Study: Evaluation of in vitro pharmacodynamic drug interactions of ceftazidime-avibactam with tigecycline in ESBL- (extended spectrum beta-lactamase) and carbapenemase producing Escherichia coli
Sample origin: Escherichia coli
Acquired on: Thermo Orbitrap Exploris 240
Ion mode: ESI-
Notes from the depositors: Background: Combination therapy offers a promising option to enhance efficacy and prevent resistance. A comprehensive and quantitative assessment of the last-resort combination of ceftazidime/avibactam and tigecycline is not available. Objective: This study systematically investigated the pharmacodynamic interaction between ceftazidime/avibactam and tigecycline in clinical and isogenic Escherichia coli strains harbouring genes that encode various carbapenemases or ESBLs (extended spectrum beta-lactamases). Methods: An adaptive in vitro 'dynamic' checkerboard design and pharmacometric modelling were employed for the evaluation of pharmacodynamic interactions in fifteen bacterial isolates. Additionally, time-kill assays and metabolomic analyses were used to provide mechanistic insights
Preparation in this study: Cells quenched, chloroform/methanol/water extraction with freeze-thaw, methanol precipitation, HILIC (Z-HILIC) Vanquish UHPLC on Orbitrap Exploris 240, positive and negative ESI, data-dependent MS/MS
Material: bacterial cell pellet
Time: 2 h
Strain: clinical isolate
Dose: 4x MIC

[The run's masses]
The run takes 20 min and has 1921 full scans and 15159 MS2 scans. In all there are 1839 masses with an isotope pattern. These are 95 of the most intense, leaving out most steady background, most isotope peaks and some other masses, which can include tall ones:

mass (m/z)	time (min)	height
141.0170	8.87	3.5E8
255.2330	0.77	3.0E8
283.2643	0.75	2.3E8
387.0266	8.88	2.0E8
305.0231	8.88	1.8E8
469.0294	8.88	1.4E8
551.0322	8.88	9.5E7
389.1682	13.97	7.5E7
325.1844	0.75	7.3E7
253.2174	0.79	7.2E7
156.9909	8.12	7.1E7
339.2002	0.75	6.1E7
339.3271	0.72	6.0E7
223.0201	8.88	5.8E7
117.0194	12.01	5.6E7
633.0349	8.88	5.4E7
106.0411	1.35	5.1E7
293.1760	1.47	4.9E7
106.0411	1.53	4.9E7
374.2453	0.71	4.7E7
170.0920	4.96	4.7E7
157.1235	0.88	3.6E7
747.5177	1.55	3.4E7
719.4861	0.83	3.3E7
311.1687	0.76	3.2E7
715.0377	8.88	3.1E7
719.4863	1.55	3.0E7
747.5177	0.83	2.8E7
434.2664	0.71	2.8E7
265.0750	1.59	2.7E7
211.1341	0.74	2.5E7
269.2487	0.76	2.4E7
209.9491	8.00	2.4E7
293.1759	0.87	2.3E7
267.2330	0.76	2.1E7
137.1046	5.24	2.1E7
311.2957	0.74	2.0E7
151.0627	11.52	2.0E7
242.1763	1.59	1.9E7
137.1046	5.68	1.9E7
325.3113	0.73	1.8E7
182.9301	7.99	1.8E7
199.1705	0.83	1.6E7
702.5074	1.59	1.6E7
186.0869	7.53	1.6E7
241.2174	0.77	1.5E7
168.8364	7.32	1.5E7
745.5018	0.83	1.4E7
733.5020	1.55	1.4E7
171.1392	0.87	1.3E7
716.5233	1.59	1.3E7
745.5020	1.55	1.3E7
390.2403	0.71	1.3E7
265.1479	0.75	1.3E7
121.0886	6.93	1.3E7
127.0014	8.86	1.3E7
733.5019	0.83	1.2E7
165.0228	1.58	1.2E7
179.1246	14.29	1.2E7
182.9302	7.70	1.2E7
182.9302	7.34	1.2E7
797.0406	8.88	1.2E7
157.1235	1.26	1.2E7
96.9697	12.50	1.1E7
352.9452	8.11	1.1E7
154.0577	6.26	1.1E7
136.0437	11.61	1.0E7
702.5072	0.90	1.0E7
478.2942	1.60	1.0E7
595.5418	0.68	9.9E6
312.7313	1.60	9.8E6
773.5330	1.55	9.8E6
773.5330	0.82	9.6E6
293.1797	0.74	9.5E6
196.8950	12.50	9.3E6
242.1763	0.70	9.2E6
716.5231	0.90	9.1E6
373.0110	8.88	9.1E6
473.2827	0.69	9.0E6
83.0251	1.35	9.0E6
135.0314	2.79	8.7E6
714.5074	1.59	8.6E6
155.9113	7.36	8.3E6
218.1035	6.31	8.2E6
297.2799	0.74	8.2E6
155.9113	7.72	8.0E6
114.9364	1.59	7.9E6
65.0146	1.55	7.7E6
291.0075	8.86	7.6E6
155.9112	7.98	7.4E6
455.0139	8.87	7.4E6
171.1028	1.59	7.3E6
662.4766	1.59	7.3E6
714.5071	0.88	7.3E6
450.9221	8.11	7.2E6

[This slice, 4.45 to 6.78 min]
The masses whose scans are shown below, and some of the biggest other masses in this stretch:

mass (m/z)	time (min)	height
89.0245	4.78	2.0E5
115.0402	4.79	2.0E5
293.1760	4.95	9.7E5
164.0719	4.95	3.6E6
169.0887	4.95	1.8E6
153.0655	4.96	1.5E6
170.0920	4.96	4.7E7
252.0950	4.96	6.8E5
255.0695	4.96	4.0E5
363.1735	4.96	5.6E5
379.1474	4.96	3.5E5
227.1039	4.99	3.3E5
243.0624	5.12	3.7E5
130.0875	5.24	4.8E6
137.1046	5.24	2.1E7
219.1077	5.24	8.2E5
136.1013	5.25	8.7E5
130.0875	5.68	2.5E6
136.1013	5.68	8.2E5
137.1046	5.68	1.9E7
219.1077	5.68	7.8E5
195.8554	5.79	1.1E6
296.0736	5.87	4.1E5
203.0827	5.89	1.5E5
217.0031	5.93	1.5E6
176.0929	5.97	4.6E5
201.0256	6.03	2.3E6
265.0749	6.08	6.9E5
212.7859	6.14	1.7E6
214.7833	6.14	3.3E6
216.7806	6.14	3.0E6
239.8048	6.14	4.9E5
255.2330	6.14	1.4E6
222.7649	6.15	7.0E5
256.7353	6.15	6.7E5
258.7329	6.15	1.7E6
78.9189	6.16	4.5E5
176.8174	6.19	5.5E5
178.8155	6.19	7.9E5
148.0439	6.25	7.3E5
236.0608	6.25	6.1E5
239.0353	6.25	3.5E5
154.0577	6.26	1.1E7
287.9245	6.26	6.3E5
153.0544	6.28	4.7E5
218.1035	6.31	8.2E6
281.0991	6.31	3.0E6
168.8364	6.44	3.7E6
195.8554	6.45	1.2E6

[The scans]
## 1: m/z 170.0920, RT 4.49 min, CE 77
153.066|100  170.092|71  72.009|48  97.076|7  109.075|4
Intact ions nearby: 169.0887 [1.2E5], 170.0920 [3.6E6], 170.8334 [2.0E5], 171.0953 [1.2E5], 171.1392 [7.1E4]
Neutral losses: NH3 to 153.066.

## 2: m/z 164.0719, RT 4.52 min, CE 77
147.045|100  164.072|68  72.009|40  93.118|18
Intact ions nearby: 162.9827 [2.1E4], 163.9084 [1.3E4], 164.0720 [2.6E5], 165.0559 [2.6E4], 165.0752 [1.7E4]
Ion C9H10NO2-, likely [M-H]- of C9H11NO2; structure open. Estimated probability 0.84.
Assigned peaks:
- 72.009 C2H2NO2- (C7H8 lost)
- 147.045 C9H7O2- (NH3 lost)
- 164.072 C9H10NO2- precursor
Ranked candidates for C9H11NO2 [M-H]-:
- Phenylalanine, NC(Cc1ccccc1)C(=O)O: 34%
- none of these: 66%

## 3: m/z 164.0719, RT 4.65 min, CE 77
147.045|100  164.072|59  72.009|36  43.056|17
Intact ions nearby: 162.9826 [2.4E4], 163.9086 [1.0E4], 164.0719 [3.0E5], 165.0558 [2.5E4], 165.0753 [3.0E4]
Ion C9H10NO2-, likely [M-H]- of C9H11NO2; structure open. Estimated probability 0.92.
Assigned peaks:
- 43.056 C3H7- (C6H3NO2 lost)
- 72.009 C2H2NO2- (C7H8 lost)
- 147.045 C9H7O2- (NH3 lost)
- 164.072 C9H10NO2- precursor
Ranked candidates for C9H11NO2 [M-H]-:
- Phenylalanine, NC(Cc1ccccc1)C(=O)O: 35%
- none of these: 65%

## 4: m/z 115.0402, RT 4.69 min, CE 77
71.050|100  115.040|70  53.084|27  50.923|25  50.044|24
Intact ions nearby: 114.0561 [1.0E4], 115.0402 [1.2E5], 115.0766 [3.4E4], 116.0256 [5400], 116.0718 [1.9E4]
Ion C5H7O3-, likely [M-H]- of C5H8O3; structure open. Estimated probability 0.92.
Assigned peaks:
- 71.050 C4H7O- (CO2 lost)
- 115.040 C5H7O3- precursor

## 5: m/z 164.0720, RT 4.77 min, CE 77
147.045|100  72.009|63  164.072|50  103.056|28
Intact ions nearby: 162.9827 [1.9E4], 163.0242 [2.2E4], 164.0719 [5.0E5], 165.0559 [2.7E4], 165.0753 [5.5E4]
Phenylalanine, NC(Cc1ccccc1)C(=O)O; C9H11NO2, [M-H]-. No standard was run. Estimated probability 0.97.
Assigned peaks:
- 72.009 C2H2NO2- (C7H8 lost)
- 103.056 C8H7- (CH3NO2 lost)
- 147.045 C9H7O2- (NH3 lost)
- 164.072 C9H10NO2- precursor
Ranked candidates for C9H11NO2 [M-H]-:
- Phenylalanine, NC(Cc1ccccc1)C(=O)O: 97%
- none of these: 3%

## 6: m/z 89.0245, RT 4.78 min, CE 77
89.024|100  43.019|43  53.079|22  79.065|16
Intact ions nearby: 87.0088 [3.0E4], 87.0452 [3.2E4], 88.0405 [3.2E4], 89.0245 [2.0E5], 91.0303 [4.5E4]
Ion formula C3H5O3-; adduct and structure open. Estimated probability 1.00.
Assigned peaks:
- 43.019 C2H3O- (CH2O2 lost)
- 89.024 C3H5O3- precursor

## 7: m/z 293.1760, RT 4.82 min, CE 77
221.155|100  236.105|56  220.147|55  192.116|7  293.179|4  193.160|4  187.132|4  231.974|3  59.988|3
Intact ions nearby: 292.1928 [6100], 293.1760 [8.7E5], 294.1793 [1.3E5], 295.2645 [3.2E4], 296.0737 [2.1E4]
Formula only (level 4): ion C17H25O4-; adduct uncertain.
Assigned peaks:
- 193.160 C13H21O- (C4H4O3 lost)
- 220.147 C14H20O2-•
- 221.155 C14H21O2- (C3H4O2 lost)
- 236.105 C13H16O4-•
- 293.179 C17H25O4- precursor

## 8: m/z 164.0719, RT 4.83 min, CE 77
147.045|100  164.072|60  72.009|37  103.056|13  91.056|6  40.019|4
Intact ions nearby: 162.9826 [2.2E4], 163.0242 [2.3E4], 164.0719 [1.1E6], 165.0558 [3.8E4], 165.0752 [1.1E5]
Phenylalanine, NC(Cc1ccccc1)C(=O)O; C9H11NO2, [M-H]-. No standard was run. Estimated probability 0.97.
Assigned peaks:
- 72.009 C2H2NO2- (C7H8 lost)
- 91.056 C7H7- from *Cc1ccccc1
- 103.056 C8H7- (CH3NO2 lost)
- 147.045 C9H7O2- (NH3 lost)
- 164.072 C9H10NO2- precursor
Ranked candidates for C9H11NO2 [M-H]-:
- Phenylalanine, NC(Cc1ccccc1)C(=O)O: 97%
- none of these: 3%

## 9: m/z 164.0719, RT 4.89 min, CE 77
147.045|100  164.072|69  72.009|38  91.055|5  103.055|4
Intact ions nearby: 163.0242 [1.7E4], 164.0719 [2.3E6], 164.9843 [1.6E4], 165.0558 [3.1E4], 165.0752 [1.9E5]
Phenylalanine, NC(Cc1ccccc1)C(=O)O; C9H11NO2, [M-H]-. No standard was run. Estimated probability 0.97. Likely class: Carboxylic acids and derivatives.
Assigned peaks:
- 72.009 C2H2NO2- (C7H8 lost)
- 91.055 C7H7- from *Cc1ccccc1
- 103.055 C8H7- (CH3NO2 lost)
- 147.045 C9H7O2- (NH3 lost)
- 164.072 C9H10NO2- precursor
Ranked candidates for C9H11NO2 [M-H]-:
- Phenylalanine, NC(Cc1ccccc1)C(=O)O: 97%
- none of these: 3%

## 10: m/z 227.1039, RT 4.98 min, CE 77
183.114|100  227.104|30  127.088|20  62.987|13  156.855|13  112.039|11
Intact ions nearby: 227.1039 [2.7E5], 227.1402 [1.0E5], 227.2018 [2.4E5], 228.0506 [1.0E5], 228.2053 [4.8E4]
Ion C10H15N2O4-, likely [M-H]- of C10H16N2O4; structure open. Estimated probability 0.97.
Assigned peaks:
- 127.088 C6H11N2O- (C4H4O3 lost)
- 183.114 C9H15N2O2- (CO2 lost)
- 227.104 C10H15N2O4- precursor
Ranked candidates for C10H16N2O4 [M-H]-:
- Pyroglutamylvaline, CC(C)C(NC(=O)C1CCC(=O)N1)C(=O)O: 8%
- CC(C)C(N)C(=O)N1C(=O)CCC1C(=O)O: 5%
- 1-[2-(propanoylamino)acetyl]pyrrolidine-2-carboxylic acid, CCC(=O)NCC(=O)N1CCCC1C(=O)O (in silico): 3%
- none of these: 84%

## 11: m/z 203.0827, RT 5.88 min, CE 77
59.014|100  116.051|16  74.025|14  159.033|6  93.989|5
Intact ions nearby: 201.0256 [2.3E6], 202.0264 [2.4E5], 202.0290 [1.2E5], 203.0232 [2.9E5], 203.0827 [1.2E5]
Ion C11H11N2O2-, likely [M-H]- of C11H12N2O2; structure open. Estimated probability 0.96.
Assigned peaks:
- 59.014 C2H3O2- (C9H8N2 lost)
- 74.025 C2H4NO2- (C9H7N lost)
- 116.051 C8H6N- (C3H5NO2 lost)
Ranked candidates for C11H12N2O2 [M-H]-:
- Tryptophan, NC(Cc1c[nH]c2ccccc12)C(=O)O: 10%
- none of these: 90%

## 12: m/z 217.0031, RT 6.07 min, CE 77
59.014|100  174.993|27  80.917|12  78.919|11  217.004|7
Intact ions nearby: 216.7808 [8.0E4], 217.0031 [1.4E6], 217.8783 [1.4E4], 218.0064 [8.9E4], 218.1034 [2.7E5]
Tentative composition C4H9O8S-. Another ion of the same compound would help confirm this. Estimated probability 0.69.
Assigned peaks:
- 59.014 C2H3O2- (C2H6O6S lost)
- 174.993 C2H7O7S- (C2H2O lost)
- 217.004 C4H9O8S- precursor

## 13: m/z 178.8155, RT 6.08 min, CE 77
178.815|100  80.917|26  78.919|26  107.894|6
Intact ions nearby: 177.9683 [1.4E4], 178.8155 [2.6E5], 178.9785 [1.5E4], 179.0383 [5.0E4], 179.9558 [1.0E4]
Likely inorganic or metal-containing ion. A better scan would help confirm this. Estimated probability 0.73.

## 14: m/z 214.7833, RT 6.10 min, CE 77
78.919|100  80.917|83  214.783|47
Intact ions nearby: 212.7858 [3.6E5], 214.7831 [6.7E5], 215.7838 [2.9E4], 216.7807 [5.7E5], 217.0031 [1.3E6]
Likely inorganic or metal-containing ion. Estimated probability 0.65.

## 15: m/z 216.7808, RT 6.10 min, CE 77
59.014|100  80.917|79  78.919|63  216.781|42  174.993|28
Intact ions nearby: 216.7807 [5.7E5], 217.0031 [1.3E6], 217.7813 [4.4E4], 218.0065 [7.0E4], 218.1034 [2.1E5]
Likely inorganic or metal-containing ion. Estimated probability 0.80. The spectrum may be mixed.

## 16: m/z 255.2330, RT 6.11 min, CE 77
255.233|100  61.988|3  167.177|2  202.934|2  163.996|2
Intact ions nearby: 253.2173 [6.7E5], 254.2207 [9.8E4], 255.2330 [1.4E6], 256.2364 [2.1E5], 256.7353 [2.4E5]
Ion formula C16H31O2-; adduct and structure open.

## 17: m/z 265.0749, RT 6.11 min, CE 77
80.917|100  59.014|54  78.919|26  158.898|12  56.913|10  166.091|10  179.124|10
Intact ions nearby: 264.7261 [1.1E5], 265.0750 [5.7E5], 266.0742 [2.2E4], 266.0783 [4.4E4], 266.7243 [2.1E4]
Tentative composition C10H17O6S-. A better scan would help confirm this. Much of the strong signal is not assigned to this ion.

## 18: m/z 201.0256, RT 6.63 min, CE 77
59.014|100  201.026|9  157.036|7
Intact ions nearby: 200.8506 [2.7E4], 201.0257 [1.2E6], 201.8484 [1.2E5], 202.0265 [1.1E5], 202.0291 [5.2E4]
Candidate ion formulas, none certain: C5H13O4S2- 0.08.

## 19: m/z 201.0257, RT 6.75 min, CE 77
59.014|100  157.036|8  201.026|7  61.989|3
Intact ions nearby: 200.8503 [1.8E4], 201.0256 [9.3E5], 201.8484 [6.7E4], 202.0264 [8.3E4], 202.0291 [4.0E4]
Candidate ion formulas, none certain: C5H13O4S2- 0.13.

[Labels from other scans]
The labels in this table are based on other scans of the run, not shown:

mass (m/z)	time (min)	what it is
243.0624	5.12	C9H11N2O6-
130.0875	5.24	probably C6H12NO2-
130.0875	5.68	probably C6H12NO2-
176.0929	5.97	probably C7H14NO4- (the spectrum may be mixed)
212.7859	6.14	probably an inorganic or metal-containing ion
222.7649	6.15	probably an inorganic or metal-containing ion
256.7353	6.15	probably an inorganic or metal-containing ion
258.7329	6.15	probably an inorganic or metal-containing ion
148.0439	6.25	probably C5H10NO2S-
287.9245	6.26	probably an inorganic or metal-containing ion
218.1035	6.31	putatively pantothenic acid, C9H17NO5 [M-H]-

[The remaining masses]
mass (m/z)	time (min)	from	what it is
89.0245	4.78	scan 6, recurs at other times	C3H5O3- (perhaps background, or a peak's tail)
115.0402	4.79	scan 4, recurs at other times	probably C5H8O3 [M-H]- (perhaps background, or a peak's tail)
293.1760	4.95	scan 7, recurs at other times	C17H25O4- (perhaps background, or a peak's tail)
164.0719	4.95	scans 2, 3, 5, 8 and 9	Phenylalanine, C9H11NO2 [M-H]-
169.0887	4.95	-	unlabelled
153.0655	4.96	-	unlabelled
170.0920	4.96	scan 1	unlabelled
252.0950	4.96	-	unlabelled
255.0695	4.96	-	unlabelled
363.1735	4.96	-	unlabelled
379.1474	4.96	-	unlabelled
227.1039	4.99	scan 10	probably C10H16N2O4 [M-H]-
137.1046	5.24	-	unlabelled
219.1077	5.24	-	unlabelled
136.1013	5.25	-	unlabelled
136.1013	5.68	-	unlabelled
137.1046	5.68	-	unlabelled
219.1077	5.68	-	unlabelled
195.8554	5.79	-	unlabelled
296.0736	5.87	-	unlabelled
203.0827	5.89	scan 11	probably C11H12N2O2 [M-H]-
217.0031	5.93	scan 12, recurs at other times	tentatively C4H9O8S- (perhaps background, or a peak's tail)
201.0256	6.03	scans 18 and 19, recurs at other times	unlabelled (perhaps background, or a peak's tail)
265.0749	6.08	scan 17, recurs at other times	tentatively C10H17O6S- (the spectrum may be mixed) (perhaps background, or a peak's tail)
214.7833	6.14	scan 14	probably an inorganic or metal-containing ion
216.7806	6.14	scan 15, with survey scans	probably an isotope peak of 214.7833
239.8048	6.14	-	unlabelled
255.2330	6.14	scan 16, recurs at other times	probably C16H31O2- (perhaps background, or a peak's tail)
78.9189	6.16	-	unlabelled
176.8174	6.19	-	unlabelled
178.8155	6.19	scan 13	probably an inorganic or metal-containing ion
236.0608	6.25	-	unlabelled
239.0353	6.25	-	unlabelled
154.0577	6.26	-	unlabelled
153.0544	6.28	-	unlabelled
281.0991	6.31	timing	probably [M+NO3]- of the molecule that gives 218.1035 (putatively pantothenic acid)
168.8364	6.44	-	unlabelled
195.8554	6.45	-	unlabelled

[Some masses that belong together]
- At 6.31 min, 2 masses probably come from one molecule, putatively pantothenic acid (C9H17NO5): 218.1035 [M-H]- and 281.0991 [M+NO3]-.